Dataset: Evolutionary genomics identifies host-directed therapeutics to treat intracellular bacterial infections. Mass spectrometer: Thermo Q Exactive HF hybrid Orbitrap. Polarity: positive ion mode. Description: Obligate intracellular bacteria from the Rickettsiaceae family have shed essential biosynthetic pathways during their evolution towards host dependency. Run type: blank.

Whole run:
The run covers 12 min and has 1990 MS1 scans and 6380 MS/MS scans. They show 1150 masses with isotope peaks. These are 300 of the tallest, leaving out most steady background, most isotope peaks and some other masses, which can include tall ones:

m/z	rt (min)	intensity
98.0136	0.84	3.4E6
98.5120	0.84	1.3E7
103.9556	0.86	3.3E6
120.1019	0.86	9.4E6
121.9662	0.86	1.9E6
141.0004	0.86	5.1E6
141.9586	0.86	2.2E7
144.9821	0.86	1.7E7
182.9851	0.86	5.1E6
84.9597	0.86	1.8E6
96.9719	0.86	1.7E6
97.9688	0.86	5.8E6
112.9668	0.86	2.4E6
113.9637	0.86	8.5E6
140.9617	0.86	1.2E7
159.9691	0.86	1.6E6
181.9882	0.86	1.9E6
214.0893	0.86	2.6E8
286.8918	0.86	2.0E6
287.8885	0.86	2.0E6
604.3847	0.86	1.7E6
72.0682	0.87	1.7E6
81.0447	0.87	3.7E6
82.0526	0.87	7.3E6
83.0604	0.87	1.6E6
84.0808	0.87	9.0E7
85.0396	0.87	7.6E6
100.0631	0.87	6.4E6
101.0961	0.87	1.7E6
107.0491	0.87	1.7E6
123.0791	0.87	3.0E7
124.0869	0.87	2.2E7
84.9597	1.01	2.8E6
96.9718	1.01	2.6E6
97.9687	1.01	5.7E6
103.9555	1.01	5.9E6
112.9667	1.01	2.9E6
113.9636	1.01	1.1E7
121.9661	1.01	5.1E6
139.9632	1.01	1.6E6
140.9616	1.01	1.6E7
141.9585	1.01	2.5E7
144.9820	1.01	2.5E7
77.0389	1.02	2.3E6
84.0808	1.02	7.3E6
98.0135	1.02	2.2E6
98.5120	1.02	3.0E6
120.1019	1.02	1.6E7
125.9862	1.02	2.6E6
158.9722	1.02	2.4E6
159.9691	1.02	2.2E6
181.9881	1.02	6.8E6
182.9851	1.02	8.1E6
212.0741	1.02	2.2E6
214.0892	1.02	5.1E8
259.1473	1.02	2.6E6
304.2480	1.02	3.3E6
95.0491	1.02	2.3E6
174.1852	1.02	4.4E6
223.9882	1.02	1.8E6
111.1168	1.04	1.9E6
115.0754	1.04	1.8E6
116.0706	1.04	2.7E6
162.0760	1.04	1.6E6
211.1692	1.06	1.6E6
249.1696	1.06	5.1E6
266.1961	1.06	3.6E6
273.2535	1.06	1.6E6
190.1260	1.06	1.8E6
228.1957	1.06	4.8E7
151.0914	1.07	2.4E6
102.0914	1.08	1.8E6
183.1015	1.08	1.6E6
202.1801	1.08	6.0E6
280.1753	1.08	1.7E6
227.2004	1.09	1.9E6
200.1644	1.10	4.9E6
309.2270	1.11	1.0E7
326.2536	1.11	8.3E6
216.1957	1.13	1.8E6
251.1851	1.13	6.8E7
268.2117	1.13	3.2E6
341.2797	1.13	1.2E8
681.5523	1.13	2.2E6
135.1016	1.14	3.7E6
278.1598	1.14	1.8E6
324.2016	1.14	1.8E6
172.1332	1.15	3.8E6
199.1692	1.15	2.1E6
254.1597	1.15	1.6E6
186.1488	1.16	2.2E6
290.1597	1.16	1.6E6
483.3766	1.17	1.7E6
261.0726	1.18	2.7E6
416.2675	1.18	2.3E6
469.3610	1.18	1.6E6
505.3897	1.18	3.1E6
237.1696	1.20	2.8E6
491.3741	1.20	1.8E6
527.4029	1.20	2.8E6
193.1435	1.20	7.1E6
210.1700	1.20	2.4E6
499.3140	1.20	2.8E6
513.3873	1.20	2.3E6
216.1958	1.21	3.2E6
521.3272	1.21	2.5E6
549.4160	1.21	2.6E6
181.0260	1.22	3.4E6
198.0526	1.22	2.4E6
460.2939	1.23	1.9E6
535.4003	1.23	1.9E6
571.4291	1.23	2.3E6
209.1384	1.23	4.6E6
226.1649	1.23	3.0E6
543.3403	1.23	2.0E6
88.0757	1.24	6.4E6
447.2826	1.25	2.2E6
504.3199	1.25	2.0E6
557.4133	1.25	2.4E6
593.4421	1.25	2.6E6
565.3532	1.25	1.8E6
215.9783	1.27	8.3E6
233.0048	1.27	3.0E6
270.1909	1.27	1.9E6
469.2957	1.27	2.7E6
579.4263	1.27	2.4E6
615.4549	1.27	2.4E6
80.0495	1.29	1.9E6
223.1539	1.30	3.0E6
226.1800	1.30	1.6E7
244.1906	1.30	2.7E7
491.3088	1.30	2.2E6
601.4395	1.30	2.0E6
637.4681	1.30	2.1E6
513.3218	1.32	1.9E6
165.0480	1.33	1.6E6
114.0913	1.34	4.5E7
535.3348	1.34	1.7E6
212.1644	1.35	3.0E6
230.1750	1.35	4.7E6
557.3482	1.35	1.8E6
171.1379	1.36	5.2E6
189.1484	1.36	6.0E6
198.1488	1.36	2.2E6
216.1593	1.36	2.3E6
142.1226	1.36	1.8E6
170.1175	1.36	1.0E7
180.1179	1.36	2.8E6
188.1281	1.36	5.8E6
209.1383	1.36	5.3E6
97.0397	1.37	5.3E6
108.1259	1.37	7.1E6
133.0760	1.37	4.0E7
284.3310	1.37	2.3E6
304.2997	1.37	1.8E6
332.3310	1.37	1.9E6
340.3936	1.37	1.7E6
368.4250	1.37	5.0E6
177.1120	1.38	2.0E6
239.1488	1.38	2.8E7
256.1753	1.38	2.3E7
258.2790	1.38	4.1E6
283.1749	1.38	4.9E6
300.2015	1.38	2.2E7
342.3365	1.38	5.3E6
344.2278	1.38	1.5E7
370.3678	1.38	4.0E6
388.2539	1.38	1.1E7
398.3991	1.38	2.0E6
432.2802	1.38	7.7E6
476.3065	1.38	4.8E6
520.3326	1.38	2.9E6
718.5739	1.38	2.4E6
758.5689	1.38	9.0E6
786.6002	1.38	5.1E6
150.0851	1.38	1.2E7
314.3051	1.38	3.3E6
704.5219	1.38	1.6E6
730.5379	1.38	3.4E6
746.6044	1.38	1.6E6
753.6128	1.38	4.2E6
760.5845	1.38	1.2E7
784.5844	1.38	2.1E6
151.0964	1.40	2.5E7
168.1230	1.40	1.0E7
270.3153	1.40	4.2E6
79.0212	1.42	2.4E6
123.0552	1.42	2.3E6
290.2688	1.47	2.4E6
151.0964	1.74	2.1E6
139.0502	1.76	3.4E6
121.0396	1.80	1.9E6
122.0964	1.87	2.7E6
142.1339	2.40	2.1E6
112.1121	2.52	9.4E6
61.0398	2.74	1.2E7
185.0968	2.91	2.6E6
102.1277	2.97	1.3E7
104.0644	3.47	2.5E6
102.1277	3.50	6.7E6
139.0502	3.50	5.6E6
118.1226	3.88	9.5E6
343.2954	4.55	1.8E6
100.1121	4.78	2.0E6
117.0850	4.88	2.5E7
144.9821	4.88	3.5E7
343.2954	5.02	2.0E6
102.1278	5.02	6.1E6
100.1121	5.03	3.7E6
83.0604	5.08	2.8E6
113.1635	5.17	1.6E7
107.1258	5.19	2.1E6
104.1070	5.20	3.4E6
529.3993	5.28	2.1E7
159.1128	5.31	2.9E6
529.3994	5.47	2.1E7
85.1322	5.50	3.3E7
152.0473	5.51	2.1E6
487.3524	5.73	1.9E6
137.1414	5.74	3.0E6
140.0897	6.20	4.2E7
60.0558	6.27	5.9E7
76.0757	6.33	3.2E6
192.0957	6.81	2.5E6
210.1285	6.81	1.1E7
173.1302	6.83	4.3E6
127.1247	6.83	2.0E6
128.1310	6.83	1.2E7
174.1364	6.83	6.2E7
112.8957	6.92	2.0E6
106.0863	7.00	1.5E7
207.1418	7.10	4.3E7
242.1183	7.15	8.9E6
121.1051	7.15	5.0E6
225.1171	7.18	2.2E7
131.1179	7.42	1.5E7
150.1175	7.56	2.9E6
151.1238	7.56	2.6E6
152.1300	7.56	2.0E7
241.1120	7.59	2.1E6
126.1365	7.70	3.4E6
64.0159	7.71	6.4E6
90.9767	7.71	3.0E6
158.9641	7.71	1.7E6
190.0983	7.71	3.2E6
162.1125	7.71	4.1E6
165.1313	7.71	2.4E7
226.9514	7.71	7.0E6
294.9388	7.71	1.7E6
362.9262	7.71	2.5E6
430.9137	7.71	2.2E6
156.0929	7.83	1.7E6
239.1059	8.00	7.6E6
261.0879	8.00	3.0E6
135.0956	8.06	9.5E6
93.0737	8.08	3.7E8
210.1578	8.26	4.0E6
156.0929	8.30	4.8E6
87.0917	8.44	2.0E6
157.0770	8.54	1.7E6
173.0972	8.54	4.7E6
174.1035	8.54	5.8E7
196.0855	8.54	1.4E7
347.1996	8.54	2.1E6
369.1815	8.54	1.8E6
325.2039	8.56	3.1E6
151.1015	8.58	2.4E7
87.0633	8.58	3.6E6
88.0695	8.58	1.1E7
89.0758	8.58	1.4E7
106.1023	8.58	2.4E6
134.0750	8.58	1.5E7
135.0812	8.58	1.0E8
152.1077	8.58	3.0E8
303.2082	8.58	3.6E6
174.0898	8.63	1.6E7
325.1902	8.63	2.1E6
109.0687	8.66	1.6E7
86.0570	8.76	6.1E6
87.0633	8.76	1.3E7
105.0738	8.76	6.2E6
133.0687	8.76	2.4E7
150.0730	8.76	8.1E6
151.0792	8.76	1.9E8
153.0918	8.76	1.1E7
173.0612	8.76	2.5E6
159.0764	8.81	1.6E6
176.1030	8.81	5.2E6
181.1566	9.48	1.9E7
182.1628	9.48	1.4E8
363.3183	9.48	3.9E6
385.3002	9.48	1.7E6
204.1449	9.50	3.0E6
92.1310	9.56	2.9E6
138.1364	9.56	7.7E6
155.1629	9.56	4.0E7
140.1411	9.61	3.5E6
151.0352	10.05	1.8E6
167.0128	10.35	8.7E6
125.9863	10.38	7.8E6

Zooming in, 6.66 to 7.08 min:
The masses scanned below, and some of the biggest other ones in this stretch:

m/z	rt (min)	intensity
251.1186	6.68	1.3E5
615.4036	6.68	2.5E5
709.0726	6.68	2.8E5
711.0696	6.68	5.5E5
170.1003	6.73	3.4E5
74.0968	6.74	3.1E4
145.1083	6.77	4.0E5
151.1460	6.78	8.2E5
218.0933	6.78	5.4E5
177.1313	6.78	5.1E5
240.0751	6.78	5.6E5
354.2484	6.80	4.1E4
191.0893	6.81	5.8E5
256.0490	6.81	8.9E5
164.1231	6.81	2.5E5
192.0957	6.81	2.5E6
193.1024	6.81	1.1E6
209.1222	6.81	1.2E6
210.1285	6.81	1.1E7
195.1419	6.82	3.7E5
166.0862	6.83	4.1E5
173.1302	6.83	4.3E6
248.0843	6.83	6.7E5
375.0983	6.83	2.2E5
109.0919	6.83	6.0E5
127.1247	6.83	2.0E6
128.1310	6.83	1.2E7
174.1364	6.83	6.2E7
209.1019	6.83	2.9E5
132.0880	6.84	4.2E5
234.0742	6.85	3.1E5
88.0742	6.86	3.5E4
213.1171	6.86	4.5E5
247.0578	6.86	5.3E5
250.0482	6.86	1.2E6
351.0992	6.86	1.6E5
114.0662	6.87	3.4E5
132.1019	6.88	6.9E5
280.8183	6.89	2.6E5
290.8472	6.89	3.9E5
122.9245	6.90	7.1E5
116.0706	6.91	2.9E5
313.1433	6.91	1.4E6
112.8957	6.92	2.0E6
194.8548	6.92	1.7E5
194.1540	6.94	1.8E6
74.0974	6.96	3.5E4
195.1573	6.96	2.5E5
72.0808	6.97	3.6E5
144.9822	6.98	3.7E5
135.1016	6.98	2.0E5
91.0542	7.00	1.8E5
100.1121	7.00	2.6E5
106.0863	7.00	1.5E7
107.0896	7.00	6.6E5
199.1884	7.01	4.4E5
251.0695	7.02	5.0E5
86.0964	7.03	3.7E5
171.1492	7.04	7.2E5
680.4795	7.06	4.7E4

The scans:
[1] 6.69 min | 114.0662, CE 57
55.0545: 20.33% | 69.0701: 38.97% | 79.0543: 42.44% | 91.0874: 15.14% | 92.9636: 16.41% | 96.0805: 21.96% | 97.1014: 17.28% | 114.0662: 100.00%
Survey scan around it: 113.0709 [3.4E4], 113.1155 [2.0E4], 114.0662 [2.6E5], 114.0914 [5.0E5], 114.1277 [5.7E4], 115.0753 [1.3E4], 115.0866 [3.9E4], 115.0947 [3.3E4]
Ion formula probably C4H8N3O+. The spectrum may be mixed.

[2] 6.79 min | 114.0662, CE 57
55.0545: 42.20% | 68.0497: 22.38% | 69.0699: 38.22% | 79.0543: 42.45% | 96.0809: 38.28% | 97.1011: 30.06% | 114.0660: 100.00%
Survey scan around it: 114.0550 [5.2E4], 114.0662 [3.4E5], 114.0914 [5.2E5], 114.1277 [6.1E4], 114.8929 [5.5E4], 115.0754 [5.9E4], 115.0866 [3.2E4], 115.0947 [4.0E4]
Ion formula probably C4H8N3O+. The spectrum may be mixed.

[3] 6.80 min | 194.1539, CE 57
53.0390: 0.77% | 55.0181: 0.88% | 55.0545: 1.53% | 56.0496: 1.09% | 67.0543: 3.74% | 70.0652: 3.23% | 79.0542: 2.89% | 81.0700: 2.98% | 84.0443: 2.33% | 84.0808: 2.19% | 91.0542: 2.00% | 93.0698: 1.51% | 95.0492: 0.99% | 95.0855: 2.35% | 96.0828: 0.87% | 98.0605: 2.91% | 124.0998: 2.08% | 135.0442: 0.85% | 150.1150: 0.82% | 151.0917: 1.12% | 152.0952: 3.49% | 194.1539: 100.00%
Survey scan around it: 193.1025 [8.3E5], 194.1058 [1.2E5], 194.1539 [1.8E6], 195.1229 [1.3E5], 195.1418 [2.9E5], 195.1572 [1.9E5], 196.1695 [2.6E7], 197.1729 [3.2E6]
C12H20NO+; most likely C12H19NO as [M+H]+. No structure assigned. Estimated probability 0.83.
Assigned peaks:
  194.1539 C12H20NO+ precursor
  98.0605 C5H8NO+
  95.0855 C7H11+
  95.0492 C6H7O+
  93.0698 C7H9+
  91.0542 C7H7+
  84.0808 C5H10N+
  84.0443 C4H6NO+
  81.0700 C6H9+
  79.0542 C6H7+
  70.0652 C4H8N+
  67.0543 C5H7+
  56.0496 C3H6N+
  55.0545 C4H7+
  55.0181 C3H3O+
  53.0390 C4H5+
Ranked candidates for C12H19NO [M+H]+:
  0.15 1-azatricyclo[7.3.1.05,13]tridecan-2-one, O=C1CCC2CCCC3CCCN1C32
  0.06 4-methyl-9-azatricyclo[7.3.0.03,5]dodecan-8-one, CC1C2CCC(=O)N3CCCC3CC12
  0.05 C=CCC1CCCC(=O)N2CCCC12
  0.74 something else

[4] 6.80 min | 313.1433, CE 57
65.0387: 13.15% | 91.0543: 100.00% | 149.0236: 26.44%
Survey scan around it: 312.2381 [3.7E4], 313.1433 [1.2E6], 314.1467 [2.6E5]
Likely Benzyl butyl phthalate, CCCCOC(=O)c1ccccc1C(=O)OCc1ccccc1 or a close isomer (C19H20O4, [M+H]+). Estimated probability 0.85. Likely class: Benzene and substituted derivatives.
Assigned peaks:
  149.0236 C8H5O3+
  91.0543 C7H7+
  65.0387 C5H5+

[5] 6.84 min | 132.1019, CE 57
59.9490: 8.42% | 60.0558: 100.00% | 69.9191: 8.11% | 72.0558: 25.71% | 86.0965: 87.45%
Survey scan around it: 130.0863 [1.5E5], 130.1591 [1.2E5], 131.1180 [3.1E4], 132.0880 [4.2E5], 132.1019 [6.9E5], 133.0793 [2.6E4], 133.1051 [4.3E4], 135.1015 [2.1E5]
C6H14NO2+; most likely C6H13NO2 as [M+H]+. No structure assigned.

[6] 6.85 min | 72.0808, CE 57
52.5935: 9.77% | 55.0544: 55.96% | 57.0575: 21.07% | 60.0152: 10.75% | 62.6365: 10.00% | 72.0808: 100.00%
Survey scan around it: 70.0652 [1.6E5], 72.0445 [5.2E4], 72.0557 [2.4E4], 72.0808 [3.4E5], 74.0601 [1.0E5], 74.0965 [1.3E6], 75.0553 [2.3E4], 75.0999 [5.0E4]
Composition C4H10N+; not identified further. Possibly formed in the source. Estimated probability 1.00.
Assigned peaks:
  72.0808 C4H10N+ precursor
  55.0544 C4H7+

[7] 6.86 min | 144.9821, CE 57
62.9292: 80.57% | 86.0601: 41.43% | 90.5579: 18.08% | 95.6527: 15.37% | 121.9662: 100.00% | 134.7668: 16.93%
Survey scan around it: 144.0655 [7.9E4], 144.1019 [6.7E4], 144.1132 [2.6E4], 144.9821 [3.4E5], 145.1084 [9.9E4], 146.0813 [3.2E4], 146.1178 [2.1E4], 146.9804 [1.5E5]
Reads as inorganic or metal-containing ion. This scan alone may not settle the call. Estimated probability 0.78.

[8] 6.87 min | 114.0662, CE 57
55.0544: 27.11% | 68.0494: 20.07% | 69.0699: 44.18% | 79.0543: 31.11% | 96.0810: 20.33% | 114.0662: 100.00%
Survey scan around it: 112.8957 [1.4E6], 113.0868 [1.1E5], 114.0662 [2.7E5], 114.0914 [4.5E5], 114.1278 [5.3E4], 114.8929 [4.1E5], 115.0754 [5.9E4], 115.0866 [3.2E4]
Ion formula probably C4H8N3O+. This scan alone may not settle the call. The spectrum may be mixed.

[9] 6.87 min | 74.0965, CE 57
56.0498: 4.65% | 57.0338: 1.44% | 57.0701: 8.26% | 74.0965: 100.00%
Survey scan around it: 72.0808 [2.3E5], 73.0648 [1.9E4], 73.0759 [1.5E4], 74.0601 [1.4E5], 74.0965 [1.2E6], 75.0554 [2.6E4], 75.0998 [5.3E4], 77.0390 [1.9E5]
Composition C4H12N+; not identified further. Estimated probability 1.00. Likely class: Organonitrogen compounds. Possibly formed in the source.
Assigned peaks:
  74.0965 C4H12N+ precursor
  57.0701 C4H9+

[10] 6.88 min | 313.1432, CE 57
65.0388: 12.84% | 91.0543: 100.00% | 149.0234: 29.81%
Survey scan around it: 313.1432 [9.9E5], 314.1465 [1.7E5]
Likely Benzyl butyl phthalate, CCCCOC(=O)c1ccccc1C(=O)OCc1ccccc1 or a close isomer (C19H20O4, [M+H]+). Estimated probability 0.85. Likely class: Benzene and substituted derivatives.
Assigned peaks:
  149.0234 C8H5O3+
  91.0543 C7H7+
  65.0388 C5H5+

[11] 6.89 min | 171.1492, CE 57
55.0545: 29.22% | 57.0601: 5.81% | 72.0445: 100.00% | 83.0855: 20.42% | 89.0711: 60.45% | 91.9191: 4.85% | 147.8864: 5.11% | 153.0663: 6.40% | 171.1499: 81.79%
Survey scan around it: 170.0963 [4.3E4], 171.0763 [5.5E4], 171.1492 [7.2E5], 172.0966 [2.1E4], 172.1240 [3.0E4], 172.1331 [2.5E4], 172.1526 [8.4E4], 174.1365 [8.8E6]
C9H19N2O+; most likely C9H18N2O as [M+H]+. No structure assigned. Estimated probability 0.89.
Assigned peaks:
  171.1499 C9H19N2O+ precursor
  89.0711 C3H9N2O+
  83.0855 C6H11+
  72.0445 C3H6NO+
  55.0545 C4H7+
Ranked candidates for C9H18N2O [M+H]+:
  0.27 3-Cyclohexyl-1,1-dimethylurea, CN(C)C(=O)NC1CCCCC1
  0.73 something else

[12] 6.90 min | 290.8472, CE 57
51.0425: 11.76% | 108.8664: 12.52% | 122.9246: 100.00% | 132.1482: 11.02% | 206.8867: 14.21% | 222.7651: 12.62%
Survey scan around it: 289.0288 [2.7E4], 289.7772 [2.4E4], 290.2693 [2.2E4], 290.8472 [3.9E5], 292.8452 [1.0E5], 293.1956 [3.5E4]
Reads as inorganic or metal-containing ion. Estimated probability 0.65.

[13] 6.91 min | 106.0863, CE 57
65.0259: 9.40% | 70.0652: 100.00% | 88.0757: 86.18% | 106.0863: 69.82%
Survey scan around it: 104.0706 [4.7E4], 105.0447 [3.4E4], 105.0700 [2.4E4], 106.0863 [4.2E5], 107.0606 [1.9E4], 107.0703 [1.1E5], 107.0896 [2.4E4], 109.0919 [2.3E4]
C4H12NO2+; most likely C4H11NO2 as [M+H]+. No structure assigned. Estimated probability 0.82.
Assigned peaks:
  106.0863 C4H12NO2+ precursor
  88.0757 C4H10NO+
  70.0652 C4H8N+
Ranked candidates for C4H11NO2 [M+H]+:
  0.36 Diethanolamine, OCCNCCO
  0.07 3-aminobutane-1,3-diol, CC(N)(O)CCO
  0.07 1-aminobutane-1,3-diol, CC(O)CC(N)O
  0.50 something else

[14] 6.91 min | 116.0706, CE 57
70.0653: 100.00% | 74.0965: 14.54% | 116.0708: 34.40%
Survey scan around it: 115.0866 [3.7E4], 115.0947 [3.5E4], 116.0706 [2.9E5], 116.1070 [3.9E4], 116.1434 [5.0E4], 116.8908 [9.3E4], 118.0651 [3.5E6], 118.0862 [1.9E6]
Likely Proline, O=C(O)C1CCCN1 or a close isomer (C5H9NO2, [M+H]+). Estimated probability 0.79. Likely class: Carboxylic acids and derivatives.
Assigned peaks:
  116.0708 C5H10NO2+ precursor
  70.0653 C4H8N+
Ranked candidates for C5H9NO2 [M+H]+:
  0.40 Proline, O=C(O)C1CCCN1
  0.03 2-(prop-1-enylamino)acetic acid, CC=CNCC(=O)O
  0.57 something else

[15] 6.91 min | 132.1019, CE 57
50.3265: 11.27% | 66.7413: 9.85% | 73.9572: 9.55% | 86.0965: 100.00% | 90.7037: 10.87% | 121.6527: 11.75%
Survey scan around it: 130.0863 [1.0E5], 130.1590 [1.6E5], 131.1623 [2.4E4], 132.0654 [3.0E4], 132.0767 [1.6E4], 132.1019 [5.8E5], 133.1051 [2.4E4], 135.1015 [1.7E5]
Tentatively Leucine, CC(C)CC(N)C(=O)O or a related isomer (C6H13NO2, [M+H]+). Estimated probability 0.52. Likely class: Carboxylic acids and derivatives. This scan alone may not settle the call.
Assigned peaks:
  86.0965 C5H12N+

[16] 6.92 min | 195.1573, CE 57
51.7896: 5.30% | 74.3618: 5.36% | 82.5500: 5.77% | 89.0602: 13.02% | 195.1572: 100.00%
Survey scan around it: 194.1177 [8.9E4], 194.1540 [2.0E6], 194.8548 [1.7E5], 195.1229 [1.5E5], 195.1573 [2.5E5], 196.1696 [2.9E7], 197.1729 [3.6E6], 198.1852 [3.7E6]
Composition C12H20NO+; not identified further. The selected precursor is its M+1 isotope peak. The spectrum may be mixed.

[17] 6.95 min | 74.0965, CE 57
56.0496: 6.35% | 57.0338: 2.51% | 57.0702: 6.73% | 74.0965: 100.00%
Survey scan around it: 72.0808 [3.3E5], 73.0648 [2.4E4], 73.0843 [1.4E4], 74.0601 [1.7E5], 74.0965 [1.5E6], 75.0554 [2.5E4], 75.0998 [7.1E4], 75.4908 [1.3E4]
Composition C4H12N+; not identified further.

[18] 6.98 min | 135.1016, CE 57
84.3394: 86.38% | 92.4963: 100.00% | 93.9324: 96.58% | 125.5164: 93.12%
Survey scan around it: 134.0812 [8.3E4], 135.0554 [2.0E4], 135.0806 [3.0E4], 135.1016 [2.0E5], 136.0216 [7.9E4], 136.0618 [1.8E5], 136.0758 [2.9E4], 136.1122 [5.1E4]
Composition C6H15O3+; not identified further. This scan alone may not settle the call. Much of the strong signal is not assigned to this ion.

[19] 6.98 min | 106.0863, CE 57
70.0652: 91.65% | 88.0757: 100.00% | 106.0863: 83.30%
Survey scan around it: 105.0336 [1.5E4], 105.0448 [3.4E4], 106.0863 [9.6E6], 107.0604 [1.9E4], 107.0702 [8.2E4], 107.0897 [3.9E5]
Likely Diethanolamine, OCCNCCO or a close isomer (C4H11NO2, [M+H]+). Estimated probability 0.82. Likely class: Organonitrogen compounds.
Assigned peaks:
  106.0863 C4H12NO2+ precursor
  88.0757 C4H10NO+
  70.0652 C4H8N+
Ranked candidates for C4H11NO2 [M+H]+:
  0.43 Diethanolamine, OCCNCCO
  0.57 something else

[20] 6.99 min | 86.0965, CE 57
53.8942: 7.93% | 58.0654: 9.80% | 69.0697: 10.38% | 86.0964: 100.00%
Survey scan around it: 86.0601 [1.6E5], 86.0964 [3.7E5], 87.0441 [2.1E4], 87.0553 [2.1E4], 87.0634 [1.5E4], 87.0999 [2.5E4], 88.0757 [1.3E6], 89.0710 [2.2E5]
C5H12N+; most likely C5H11N as [M+H]+. No structure assigned. Estimated probability 0.80.
Assigned peaks:
  86.0964 C5H12N+ precursor
  69.0697 C5H9+
  58.0654 C3H8N+
Ranked candidates for C5H11N [M+H]+:
  0.20 2-ethyl-3-methylaziridine, CCC1NC1C
  0.13 3-methylbut-3-en-2-amine, C=C(C)C(C)N
  0.10 Piperidine, C1CCNCC1
  0.57 something else

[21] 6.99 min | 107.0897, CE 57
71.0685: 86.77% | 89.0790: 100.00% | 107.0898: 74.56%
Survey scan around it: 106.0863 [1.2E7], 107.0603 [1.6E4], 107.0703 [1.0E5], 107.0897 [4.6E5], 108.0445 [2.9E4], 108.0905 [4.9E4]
Ion formula probably C4H12NO2+. The selected precursor is its M+1 isotope peak.

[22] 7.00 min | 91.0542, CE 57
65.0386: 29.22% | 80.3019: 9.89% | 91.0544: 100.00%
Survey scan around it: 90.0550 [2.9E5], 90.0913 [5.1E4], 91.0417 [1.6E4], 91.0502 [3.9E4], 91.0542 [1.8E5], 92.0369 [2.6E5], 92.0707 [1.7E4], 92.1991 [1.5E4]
Composition C7H7+; not identified further. Possibly formed in the source. Estimated probability 0.95.
Assigned peaks:
  91.0544 C7H7+ precursor
  65.0386 C5H5+

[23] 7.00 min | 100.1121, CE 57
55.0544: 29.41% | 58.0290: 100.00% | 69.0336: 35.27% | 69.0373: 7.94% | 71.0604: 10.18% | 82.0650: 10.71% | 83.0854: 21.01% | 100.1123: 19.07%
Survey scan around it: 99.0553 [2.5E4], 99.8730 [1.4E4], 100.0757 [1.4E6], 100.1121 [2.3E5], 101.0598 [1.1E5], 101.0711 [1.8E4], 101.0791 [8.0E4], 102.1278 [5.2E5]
Composition C6H14N+; not identified further. The spectrum may be mixed.

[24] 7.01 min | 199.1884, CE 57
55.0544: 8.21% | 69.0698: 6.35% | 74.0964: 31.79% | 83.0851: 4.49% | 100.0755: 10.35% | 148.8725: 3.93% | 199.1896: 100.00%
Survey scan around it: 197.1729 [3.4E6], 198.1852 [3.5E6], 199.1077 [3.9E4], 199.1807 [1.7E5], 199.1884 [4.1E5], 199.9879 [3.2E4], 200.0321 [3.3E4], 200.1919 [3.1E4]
[M+H]+ of C12H23NO; best candidate, uncertain: Azacyclotridecan-2-one, O=C1CCCCCCCCCCCN1. The selected precursor is its M+1 isotope peak. Estimated probability 0.59.

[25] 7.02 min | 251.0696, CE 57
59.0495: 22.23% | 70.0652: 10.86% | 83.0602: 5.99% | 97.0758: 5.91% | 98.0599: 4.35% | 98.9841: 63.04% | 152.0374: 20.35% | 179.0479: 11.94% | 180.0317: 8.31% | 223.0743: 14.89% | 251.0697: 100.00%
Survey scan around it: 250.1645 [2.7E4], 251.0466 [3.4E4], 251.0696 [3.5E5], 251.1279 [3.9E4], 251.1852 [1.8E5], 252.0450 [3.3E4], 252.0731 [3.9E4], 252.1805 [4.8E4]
Precursor loses CO to 223.0743. Low-mass fragments fit 98.0599 C5H8NO+, 97.0758 C5H9N2+, 83.0602 C4H7N2+, 70.0652 C4H8N+, 59.0495 C3H7O+. Often a marker: 70.0652 (proline immonium); isomers are possible.

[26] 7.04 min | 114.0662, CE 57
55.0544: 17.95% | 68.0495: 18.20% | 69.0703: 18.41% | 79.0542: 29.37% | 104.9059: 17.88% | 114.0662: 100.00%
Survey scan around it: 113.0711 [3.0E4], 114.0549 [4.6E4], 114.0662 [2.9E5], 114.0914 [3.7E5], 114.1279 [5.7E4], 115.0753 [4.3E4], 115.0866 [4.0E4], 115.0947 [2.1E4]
Composition C4H8N3O+; not identified further. This scan alone may not settle the call. The spectrum may be mixed.

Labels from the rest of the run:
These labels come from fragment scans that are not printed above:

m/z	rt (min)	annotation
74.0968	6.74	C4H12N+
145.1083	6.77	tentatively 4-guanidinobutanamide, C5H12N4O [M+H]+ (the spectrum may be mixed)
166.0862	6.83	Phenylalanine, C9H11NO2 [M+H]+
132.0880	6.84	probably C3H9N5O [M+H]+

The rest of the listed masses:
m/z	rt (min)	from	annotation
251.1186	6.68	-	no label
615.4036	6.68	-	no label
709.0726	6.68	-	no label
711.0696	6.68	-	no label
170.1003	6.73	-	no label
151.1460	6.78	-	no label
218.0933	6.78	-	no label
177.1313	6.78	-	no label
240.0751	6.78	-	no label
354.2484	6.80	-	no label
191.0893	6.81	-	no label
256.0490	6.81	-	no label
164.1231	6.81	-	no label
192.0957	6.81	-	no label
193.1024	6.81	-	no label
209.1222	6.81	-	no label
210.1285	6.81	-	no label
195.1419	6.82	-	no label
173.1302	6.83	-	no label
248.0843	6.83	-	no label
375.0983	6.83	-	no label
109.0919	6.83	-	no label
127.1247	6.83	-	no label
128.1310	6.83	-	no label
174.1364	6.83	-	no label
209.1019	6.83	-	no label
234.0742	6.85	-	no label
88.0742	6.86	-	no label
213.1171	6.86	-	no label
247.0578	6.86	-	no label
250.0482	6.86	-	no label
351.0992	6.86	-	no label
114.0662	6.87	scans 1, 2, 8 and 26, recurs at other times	tentatively C4H8N3O+ (the spectrum may be mixed) (perhaps background, or a peak's tail)
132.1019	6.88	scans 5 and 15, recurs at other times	tentatively Leucine or an isomer, C6H13NO2 [M+H]+ (perhaps background, or a peak's tail)
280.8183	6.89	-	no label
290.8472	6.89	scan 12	probably an inorganic or metal-containing ion
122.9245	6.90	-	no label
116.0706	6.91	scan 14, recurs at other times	likely Proline or an isomer, C5H9NO2 [M+H]+ (perhaps background, or a peak's tail)
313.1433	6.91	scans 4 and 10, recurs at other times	likely Benzyl butyl phthalate or an isomer, C19H20O4 [M+H]+, usually a lab contaminant (perhaps background, or a peak's tail)
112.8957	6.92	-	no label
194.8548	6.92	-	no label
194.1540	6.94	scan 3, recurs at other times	probably C12H19NO [M+H]+ (perhaps background, or a peak's tail)
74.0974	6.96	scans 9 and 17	C4H12N+
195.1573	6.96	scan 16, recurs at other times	perhaps an isotope peak of C12H20NO+ (perhaps background, or a peak's tail)
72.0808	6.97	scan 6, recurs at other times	C4H10N+ (perhaps background, or a peak's tail)
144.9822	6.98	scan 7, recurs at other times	probably an inorganic or metal-containing ion (perhaps background, or a peak's tail)
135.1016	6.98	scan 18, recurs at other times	probably C6H15O3+ (the spectrum may be mixed) (perhaps background, or a peak's tail)
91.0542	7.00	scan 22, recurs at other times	probably C7H7+ (perhaps background, or a peak's tail)
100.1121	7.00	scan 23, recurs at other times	probably C6H14N+ (the spectrum may be mixed) (perhaps background, or a peak's tail)
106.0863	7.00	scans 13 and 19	likely Diethanolamine or an isomer, C4H11NO2 [M+H]+, usually a lab contaminant
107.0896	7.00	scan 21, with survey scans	probably an isotope peak of 106.0863
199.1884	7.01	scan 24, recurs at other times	perhaps an isotope peak of C12H24NO+ (perhaps background, or a peak's tail)
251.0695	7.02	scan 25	no label
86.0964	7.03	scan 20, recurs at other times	probably C5H11N [M+H]+ (perhaps background, or a peak's tail)
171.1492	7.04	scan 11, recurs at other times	probably C9H18N2O [M+H]+ (perhaps background, or a peak's tail)
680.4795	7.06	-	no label